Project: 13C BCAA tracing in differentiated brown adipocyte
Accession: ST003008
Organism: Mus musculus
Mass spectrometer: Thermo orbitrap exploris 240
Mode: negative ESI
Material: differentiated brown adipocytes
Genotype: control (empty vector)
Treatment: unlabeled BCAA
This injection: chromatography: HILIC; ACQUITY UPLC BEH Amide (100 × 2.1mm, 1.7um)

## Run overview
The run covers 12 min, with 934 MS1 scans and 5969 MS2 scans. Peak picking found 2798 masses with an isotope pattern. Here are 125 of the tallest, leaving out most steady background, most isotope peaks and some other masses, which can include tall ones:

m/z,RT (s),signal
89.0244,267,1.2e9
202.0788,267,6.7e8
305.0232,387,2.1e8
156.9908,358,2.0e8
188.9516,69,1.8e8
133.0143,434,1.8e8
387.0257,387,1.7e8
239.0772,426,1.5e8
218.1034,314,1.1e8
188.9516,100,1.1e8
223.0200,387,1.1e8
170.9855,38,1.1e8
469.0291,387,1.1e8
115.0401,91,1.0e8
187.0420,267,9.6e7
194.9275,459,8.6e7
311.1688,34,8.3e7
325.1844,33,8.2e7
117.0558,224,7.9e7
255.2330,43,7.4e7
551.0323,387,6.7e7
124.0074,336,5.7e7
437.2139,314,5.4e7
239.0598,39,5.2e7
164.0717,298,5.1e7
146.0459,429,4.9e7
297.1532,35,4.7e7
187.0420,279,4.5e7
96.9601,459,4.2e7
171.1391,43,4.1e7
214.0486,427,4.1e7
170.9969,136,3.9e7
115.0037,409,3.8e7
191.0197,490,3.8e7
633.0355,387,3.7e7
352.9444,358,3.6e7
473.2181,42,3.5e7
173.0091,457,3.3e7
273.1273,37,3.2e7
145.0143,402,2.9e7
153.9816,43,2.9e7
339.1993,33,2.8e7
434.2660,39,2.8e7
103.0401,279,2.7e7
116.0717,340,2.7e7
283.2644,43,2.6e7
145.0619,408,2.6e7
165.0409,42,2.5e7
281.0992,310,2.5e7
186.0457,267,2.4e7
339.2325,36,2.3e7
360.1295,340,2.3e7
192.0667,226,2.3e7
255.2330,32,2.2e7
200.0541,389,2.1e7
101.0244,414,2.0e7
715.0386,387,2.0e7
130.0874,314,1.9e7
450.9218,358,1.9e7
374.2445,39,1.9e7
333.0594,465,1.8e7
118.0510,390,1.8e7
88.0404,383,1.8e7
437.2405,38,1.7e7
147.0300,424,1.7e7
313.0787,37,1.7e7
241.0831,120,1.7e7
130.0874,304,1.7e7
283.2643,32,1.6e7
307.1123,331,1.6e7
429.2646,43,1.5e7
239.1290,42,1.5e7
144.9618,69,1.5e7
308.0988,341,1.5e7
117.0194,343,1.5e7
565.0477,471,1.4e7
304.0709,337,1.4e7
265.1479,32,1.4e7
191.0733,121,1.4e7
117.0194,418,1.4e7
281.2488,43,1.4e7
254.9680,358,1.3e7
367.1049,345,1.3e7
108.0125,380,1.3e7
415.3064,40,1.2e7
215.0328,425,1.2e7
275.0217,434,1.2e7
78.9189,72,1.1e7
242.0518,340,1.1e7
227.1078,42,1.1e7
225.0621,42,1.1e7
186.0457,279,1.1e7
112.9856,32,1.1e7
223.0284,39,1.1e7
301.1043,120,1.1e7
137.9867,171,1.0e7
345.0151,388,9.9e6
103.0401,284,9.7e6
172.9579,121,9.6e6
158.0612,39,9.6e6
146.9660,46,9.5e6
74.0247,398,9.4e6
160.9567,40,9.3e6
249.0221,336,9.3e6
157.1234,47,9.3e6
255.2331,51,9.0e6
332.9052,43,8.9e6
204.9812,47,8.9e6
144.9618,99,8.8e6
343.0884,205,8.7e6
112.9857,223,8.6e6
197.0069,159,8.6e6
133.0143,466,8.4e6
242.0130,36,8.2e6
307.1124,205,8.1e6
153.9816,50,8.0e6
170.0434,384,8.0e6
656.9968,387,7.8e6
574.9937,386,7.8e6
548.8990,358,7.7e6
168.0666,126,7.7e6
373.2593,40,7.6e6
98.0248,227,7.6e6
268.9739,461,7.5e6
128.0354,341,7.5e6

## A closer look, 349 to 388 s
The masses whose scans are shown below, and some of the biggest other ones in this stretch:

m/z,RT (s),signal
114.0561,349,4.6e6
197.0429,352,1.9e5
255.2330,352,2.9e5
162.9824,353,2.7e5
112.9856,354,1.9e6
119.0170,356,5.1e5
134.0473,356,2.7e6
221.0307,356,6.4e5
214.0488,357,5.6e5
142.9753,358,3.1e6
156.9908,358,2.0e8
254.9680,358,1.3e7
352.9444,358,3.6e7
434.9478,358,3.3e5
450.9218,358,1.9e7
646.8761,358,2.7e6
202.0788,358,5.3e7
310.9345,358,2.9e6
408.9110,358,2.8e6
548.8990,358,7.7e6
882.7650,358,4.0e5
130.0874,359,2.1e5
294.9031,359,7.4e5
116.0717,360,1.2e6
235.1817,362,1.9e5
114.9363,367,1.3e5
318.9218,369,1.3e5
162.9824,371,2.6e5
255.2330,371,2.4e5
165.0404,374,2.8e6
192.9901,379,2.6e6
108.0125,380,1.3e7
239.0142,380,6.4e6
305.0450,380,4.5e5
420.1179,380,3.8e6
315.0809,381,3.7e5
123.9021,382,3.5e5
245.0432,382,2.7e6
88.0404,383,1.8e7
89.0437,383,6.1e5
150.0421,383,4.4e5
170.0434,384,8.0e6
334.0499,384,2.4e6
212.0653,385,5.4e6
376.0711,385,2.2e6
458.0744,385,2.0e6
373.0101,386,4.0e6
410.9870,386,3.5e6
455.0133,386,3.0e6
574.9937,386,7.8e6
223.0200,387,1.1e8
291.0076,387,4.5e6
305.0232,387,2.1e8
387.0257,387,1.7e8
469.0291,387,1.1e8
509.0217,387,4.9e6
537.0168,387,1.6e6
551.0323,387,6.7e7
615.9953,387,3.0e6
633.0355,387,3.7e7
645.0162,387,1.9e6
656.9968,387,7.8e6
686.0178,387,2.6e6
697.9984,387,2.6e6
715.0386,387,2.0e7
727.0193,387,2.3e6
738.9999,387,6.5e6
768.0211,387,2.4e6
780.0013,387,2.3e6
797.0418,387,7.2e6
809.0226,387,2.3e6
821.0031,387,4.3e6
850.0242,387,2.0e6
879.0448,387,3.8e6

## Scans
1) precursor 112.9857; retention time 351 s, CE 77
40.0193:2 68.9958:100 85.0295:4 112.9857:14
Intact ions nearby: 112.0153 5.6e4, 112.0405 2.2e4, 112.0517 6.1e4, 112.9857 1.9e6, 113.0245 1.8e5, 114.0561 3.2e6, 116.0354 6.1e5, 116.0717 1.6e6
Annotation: [M-H]- of C2HF3O2, probably Trifluoroacetic acid, O=C(O)C(F)(F)F. Estimated probability 0.82.
Annotated peaks:
- 112.9857 = C2F3O2- precursor
- 68.9958 = CF3-
Candidates for C2HF3O2 [M-H]-, with the chance of each:
- Trifluoroacetic acid, O=C(O)C(F)(F)F: 82%
- none of these: 18%

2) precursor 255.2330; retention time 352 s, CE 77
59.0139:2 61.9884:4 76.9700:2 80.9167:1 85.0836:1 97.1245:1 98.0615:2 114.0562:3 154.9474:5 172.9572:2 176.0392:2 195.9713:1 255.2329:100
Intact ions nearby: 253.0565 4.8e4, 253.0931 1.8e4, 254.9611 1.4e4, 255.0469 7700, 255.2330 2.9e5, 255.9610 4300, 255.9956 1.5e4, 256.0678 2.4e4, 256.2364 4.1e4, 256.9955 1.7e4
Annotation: Ion formula probably C16H31O2-.

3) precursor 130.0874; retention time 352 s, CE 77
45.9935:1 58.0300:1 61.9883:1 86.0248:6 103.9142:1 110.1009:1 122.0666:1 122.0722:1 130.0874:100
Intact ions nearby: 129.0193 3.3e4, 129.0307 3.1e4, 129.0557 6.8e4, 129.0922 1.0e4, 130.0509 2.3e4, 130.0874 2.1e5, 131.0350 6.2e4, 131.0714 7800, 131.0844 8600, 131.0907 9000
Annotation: Ion formula C6H12NO2-; adduct and structure open. This scan alone may not settle the call. Estimated probability 0.94.
Annotated peaks:
- 130.0874 = C6H12NO2- precursor
- 86.0248 = C3H4NO2-
- 58.0300 = C2H4NO-

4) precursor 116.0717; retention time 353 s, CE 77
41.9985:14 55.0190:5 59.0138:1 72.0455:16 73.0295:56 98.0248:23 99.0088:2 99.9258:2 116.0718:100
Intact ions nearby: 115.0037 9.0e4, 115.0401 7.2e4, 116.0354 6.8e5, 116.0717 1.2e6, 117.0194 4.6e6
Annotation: Likely formula C5H11NO2 ([M-H]-, ion C5H10NO2-). This scan alone may not settle the call. Estimated probability 0.90.
Annotated peaks:
- 116.0718 = C5H10NO2- precursor
- 73.0295 = C3H5O2-
- 72.0455 = C3H6NO-
- 55.0190 = C3H3O-
- 41.9985 = CNO-

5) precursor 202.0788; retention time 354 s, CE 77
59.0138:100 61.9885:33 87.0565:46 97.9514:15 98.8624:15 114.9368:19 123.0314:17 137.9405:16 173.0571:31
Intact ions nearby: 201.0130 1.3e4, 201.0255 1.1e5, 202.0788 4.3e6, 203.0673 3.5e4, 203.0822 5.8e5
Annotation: Fragments with one fitting formula: 87.0565 C3H7N2O-. Formula: undetermined. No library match.

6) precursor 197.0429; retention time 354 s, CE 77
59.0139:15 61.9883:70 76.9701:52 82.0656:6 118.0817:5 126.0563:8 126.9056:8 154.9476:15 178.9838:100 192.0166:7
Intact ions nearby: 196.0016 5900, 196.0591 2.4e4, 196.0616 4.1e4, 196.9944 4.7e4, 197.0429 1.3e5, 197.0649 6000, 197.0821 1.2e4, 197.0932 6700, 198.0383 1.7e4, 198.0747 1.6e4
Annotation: Fragments with one fitting formula: 59.0139 C2H3O2-. Formula: undetermined. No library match.

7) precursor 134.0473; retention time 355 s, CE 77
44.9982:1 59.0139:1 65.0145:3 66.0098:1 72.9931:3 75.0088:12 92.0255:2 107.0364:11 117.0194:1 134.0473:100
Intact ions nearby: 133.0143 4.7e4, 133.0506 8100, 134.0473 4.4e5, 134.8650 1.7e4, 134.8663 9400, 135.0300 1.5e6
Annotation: Ion formula C5H4N5-; adduct and structure open. Estimated probability 1.00.
Annotated peaks:
- 134.0473 = C5H4N5- precursor
- 107.0364 = C4H3N4-
- 92.0255 = C4H2N3-
- 65.0145 = C3HN2-

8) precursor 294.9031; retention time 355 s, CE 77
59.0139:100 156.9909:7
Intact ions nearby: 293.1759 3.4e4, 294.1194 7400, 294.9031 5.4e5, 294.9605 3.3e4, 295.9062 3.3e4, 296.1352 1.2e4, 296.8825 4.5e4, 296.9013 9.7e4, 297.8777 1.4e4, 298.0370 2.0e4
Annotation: Probably not a sample metabolite as such: salt cluster ion, C4H6O8ClK2-. Estimated probability 0.97.

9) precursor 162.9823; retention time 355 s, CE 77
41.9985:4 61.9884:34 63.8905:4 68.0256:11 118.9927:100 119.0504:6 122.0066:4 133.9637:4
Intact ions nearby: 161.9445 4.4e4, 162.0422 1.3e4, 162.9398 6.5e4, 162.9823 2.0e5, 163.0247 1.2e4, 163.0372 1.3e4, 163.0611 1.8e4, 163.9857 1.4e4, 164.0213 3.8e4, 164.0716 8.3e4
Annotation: Ion formula probably C3F5O2-. Estimated probability 0.87.
Annotated peaks:
- 118.9927 = C2F5-

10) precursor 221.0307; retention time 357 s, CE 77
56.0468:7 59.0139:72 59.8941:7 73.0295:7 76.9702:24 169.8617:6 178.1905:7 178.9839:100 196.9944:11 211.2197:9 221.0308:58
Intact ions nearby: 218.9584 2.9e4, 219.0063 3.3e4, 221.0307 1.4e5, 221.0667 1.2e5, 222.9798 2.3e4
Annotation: Reads as inorganic or metal-containing ion. This scan alone may not settle the call. Estimated probability 0.78.

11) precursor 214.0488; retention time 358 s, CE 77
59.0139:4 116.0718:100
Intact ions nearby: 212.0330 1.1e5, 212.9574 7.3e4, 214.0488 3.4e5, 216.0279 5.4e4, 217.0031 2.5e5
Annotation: Ion formula probably C5H13NO6P-. Estimated probability 0.81.
Annotated peaks:
- 116.0718 = C5H10NO2-
- 59.0139 = C2H3O2-

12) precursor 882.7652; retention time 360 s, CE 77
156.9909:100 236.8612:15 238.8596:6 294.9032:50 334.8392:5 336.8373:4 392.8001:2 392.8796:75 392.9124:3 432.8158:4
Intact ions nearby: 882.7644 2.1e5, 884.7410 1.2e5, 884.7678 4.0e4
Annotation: Probably not a sample metabolite as such: salt cluster ion, C12H12O24ClNa10K2-. Estimated probability 0.63.

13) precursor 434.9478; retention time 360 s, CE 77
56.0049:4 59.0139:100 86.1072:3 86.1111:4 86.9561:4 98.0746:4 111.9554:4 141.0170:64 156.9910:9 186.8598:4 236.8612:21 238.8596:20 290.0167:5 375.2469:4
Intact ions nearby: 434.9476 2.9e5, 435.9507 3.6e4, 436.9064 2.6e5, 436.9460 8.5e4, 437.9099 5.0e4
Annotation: Probably not a sample metabolite as such: salt cluster ion, C8H15O12PNaK2-. Estimated probability 0.84.

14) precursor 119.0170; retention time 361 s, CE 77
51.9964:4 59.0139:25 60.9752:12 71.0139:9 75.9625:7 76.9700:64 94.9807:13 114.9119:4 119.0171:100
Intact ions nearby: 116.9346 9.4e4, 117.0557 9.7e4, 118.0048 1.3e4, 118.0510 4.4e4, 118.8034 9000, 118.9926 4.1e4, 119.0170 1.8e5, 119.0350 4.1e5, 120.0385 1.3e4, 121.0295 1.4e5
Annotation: Reads as inorganic or metal-containing ion. This scan alone may not settle the call. Estimated probability 0.78. The spectrum may be mixed.

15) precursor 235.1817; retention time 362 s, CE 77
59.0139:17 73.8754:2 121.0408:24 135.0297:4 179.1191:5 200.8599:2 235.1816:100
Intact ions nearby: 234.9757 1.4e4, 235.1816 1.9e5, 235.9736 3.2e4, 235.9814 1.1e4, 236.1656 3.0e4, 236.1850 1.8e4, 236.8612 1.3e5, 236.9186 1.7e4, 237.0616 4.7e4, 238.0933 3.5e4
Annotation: Precursor loses C4H8 to 179.1191. Formula: undetermined. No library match.

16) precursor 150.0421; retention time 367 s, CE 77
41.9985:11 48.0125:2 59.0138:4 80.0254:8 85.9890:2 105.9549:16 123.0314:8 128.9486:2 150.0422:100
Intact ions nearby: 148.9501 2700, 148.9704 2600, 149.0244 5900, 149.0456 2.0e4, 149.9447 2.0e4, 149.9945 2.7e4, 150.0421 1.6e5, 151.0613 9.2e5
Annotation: Likely formula C5H5N5O ([M-H]-, ion C5H4N5O-). Estimated probability 0.92.
Annotated peaks:
- 150.0422 = C5H4N5O- precursor
- 123.0314 = C4H3N4O-
- 80.0254 = C3H2N3-
- 41.9985 = CNO-
Candidates for C5H5N5O [M-H]-, with the chance of each:
- 8-Oxo-adenine, Nc1ncnc2nc(O)[nH]c12: 32%
- 2,6-dihydro-1H-pyrimido[5,4-e][1,2,4]triazin-5-one, O=c1[nH]cnc2c1N=CNN2: 16%
- 2-aminopurin-2-ol, NC1(O)N=CC2=NC=NC2=N1: 3%
- 8-amino-3,7-dihydropurin-2-one, Nc1nc2[nH]c(=O)ncc2[nH]1: 3%
- none of these: 46%

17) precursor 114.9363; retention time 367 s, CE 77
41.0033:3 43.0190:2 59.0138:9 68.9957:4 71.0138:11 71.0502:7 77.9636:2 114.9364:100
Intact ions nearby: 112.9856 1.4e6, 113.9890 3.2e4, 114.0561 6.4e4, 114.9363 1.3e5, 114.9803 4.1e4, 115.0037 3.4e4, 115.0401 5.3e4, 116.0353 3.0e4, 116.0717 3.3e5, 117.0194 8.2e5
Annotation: Formula: undetermined. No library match. The spectrum may be mixed.

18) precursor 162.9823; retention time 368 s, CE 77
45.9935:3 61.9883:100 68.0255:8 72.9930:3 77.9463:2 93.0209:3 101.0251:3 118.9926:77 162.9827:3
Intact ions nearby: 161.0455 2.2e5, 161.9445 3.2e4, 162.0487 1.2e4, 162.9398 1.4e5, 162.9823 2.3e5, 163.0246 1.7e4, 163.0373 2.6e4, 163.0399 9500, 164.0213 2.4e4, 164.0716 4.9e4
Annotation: Ion formula probably C3F5O2-. Much of the strong signal is not assigned to this ion.

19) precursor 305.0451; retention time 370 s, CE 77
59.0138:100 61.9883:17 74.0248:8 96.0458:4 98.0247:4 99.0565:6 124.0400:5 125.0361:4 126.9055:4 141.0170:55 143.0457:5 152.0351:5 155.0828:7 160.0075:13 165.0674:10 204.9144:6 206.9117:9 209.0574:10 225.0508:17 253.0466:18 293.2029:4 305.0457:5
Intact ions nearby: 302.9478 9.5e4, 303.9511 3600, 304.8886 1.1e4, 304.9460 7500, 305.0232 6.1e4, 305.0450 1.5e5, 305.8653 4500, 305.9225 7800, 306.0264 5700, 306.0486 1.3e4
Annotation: Fragments with one fitting formula: 155.0828 C7H11N2O2-, 124.0400 C6H6NO2-, 99.0565 C4H7N2O-, 74.0248 C2H4NO2-, 59.0138 C2H3O2-. Formula: undetermined. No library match.

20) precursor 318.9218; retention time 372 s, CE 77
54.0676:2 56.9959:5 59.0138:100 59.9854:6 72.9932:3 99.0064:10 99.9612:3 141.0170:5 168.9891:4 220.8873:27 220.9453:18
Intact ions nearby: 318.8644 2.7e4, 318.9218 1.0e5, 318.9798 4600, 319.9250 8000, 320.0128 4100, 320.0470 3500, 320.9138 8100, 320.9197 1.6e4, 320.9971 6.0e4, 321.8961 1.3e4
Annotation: Precursor loses H3PO4 to 220.9453. Fragments with one fitting formula: 59.0138 C2H3O2-. Ranked ion formulas (unconfirmed): C11H3BrF3O3-, score 0.24. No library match.

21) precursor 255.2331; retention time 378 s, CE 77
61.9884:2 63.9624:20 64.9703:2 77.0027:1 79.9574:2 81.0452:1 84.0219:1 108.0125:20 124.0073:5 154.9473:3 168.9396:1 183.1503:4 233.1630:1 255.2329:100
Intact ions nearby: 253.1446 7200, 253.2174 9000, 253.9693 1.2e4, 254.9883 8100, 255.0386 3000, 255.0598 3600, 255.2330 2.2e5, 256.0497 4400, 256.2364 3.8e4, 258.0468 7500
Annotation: Likely formula C16H32O2 ([M-H]-, ion C16H31O2-).

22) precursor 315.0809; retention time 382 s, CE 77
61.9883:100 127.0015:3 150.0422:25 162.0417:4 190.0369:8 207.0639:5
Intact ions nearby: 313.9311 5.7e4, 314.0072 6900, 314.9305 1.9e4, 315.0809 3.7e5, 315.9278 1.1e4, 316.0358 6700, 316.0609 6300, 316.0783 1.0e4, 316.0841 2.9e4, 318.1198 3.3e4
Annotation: Ranked ion formulas (unconfirmed): C16H15N2O3S-, score 0.13. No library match.

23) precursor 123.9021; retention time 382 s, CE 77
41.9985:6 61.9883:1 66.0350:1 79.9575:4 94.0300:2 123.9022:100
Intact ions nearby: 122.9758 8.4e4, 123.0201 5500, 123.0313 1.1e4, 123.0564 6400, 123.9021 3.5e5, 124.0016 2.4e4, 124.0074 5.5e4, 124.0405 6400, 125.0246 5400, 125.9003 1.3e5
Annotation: Reads as inorganic or metal-containing ion. This scan alone may not settle the call. Estimated probability 0.78.

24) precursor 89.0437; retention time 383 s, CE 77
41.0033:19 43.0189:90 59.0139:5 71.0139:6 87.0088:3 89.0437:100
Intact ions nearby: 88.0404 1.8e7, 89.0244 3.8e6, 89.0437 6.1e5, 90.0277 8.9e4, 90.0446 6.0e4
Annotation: Likely formula C3H7NO2 ([M-H]-, ion C3H6NO2-). The selected precursor is its M+1 isotope peak. Estimated probability 0.88. The spectrum may be mixed.

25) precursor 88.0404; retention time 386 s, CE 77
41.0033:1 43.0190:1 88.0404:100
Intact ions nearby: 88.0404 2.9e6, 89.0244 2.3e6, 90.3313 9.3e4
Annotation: Tentatively Lactamide, CC(O)C(N)=O (C3H7NO2, [M-H]-). Estimated probability 0.66.
Annotated peaks:
- 88.0404 = C3H6NO2- precursor
- 43.0190 = C2H3O-
- 41.0033 = C2HO-
Candidates for C3H7NO2 [M-H]-, with the chance of each:
- Lactamide, CC(O)C(N)=O: 66%
- Alanine, CC(N)C(=O)O: 4%
- none of these: 30%

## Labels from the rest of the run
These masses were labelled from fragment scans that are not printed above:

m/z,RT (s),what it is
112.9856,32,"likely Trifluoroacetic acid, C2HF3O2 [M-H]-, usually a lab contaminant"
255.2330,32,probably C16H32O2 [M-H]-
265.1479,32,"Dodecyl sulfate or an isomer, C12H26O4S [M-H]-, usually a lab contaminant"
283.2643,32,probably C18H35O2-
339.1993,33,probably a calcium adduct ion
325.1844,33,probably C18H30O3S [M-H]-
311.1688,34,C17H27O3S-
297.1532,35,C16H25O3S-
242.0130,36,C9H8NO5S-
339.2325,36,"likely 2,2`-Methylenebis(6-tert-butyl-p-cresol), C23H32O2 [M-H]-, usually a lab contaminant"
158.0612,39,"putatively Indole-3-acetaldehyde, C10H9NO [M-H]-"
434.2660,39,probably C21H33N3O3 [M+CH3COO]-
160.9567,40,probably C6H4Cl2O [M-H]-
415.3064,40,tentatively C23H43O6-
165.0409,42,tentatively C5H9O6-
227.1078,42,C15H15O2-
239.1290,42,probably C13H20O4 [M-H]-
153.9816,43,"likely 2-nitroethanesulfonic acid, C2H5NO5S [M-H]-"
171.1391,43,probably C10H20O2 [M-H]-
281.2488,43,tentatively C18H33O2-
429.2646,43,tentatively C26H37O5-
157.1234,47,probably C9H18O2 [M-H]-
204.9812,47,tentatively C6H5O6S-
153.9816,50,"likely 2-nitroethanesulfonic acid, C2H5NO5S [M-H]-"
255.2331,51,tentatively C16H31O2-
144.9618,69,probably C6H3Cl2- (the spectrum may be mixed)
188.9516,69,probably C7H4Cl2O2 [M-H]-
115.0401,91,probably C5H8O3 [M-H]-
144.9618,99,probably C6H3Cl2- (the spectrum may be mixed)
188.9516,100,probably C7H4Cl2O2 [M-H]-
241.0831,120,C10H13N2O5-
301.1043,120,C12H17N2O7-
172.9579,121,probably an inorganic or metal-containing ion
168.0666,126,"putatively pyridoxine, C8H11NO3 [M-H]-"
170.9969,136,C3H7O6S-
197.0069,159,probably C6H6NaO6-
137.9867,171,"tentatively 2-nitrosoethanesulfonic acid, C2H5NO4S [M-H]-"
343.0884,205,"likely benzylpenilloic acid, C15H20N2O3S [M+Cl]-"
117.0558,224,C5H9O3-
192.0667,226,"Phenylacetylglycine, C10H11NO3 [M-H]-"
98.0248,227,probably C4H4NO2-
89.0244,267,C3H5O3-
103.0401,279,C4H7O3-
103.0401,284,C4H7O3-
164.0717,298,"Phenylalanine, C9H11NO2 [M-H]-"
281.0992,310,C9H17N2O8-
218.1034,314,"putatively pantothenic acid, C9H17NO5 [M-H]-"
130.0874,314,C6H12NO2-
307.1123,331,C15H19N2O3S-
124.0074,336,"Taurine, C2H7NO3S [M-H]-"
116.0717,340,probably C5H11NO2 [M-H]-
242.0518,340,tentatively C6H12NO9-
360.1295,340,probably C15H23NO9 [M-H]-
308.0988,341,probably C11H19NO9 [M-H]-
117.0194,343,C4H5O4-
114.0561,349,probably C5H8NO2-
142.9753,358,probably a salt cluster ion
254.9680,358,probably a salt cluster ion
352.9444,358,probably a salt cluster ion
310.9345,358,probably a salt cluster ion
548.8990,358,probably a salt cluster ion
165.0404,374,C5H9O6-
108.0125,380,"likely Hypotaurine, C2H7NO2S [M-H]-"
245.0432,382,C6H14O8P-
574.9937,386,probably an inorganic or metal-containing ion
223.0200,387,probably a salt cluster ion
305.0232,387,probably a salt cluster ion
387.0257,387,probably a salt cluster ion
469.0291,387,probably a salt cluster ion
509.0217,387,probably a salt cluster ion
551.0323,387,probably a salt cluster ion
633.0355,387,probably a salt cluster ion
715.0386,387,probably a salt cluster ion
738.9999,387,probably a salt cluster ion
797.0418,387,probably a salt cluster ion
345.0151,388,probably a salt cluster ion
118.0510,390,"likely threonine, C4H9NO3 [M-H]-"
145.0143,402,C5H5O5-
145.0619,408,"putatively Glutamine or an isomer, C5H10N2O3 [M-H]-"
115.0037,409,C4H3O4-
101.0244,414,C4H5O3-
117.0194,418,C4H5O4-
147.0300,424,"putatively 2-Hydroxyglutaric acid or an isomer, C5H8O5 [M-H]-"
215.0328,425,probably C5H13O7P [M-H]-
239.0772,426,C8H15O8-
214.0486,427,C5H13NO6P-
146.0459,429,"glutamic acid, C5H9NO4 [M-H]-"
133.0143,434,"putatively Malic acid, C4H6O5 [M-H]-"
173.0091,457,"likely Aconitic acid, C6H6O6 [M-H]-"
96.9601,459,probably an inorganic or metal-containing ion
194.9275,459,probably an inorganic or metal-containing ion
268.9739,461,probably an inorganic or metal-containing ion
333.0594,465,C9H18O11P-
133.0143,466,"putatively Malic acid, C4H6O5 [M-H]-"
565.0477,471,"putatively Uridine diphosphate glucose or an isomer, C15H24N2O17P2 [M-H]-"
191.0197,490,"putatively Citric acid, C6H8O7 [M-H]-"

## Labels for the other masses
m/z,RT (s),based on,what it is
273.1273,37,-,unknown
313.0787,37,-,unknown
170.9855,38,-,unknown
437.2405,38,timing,probably [M+NO3]- of the molecule that gives 434.2660 (C21H33N3O3)
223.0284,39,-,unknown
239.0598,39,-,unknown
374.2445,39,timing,probably [M-H]- of the molecule that gives 434.2660 (C21H33N3O3)
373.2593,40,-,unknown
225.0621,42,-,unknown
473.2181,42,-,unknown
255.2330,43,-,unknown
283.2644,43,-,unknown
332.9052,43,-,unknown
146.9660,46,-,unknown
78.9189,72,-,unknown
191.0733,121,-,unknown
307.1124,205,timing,probably [M-H]- of the molecule that gives 343.0884 (likely benzylpenilloic acid)
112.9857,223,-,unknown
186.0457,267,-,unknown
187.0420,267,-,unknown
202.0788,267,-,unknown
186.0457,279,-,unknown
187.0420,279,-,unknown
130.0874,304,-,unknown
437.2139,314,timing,probably [2M-H]- of the molecule that gives 218.1034 (putatively pantothenic acid)
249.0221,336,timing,probably [2M-H]- of the molecule that gives 124.0074 (Taurine)
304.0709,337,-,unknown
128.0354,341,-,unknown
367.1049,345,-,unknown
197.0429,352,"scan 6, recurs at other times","unknown (perhaps background, or a peak's tail)"
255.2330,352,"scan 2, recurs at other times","tentatively C16H31O2- (perhaps background, or a peak's tail)"
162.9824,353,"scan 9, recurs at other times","tentatively C3F5O2- (perhaps background, or a peak's tail)"
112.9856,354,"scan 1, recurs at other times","likely Trifluoroacetic acid, C2HF3O2 [M-H]-, usually a lab contaminant (perhaps background, or a peak's tail)"
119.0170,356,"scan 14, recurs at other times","probably an inorganic or metal-containing ion (perhaps background, or a peak's tail)"
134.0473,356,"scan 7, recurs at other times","C5H4N5- (perhaps background, or a peak's tail)"
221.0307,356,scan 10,probably an inorganic or metal-containing ion
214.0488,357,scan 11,tentatively C5H13NO6P-
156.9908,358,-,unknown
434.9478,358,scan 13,probably a salt cluster ion
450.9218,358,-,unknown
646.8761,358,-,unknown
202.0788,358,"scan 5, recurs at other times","unknown (perhaps background, or a peak's tail)"
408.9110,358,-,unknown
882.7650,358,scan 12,probably a salt cluster ion
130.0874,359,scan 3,probably C6H12NO2-
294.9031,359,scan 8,probably a salt cluster ion
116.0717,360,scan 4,probably C5H11NO2 [M-H]-
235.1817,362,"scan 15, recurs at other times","unknown (perhaps background, or a peak's tail)"
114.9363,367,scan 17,unknown
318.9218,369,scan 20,unknown
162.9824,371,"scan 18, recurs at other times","tentatively C3F5O2- (the spectrum may be mixed) (perhaps background, or a peak's tail)"
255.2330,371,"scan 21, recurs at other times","probably C16H32O2 [M-H]- (perhaps background, or a peak's tail)"
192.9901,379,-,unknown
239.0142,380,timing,probably [2M+Na-2H]- of the molecule that gives 108.0125 (likely Hypotaurine)
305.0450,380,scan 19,unknown
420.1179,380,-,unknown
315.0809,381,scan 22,unknown
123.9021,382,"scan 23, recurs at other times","probably an inorganic or metal-containing ion (perhaps background, or a peak's tail)"
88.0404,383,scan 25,"tentatively Lactamide, C3H7NO2 [M-H]-"
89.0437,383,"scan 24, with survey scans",probably an isotope peak of 88.0404
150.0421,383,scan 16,probably C5H5N5O [M-H]-
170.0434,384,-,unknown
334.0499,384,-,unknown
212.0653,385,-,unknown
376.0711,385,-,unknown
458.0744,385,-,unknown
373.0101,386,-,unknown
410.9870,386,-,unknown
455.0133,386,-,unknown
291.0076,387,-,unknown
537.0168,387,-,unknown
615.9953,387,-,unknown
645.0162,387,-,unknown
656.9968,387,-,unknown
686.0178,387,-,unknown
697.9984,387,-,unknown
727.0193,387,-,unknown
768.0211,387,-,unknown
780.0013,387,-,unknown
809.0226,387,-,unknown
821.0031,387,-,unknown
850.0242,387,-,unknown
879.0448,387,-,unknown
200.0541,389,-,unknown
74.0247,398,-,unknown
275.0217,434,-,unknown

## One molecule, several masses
- At 39 s, 3 masses probably come from one molecule, C21H33N3O3: 434.2660 [M+CH3COO]-, 374.2445 [M-H]- and 437.2405 [M+NO3]-.
- At 205 s, 2 masses probably come from one molecule, likely benzylpenilloic acid (C15H20N2O3S): 343.0884 [M+Cl]- and 307.1124 [M-H]-.
- At 314 s, 2 masses probably come from one molecule, putatively pantothenic acid (C9H17NO5): 218.1034 [M-H]- and 437.2139 [2M-H]-.
- At 336 s, 2 masses probably come from one molecule, Taurine (C2H7NO3S): 124.0074 [M-H]- and 249.0221 [2M-H]-.
- At 380 s, 2 masses probably come from one molecule, likely Hypotaurine (C2H7NO2S): 108.0125 [M-H]- and 239.0142 [2M+Na-2H]-.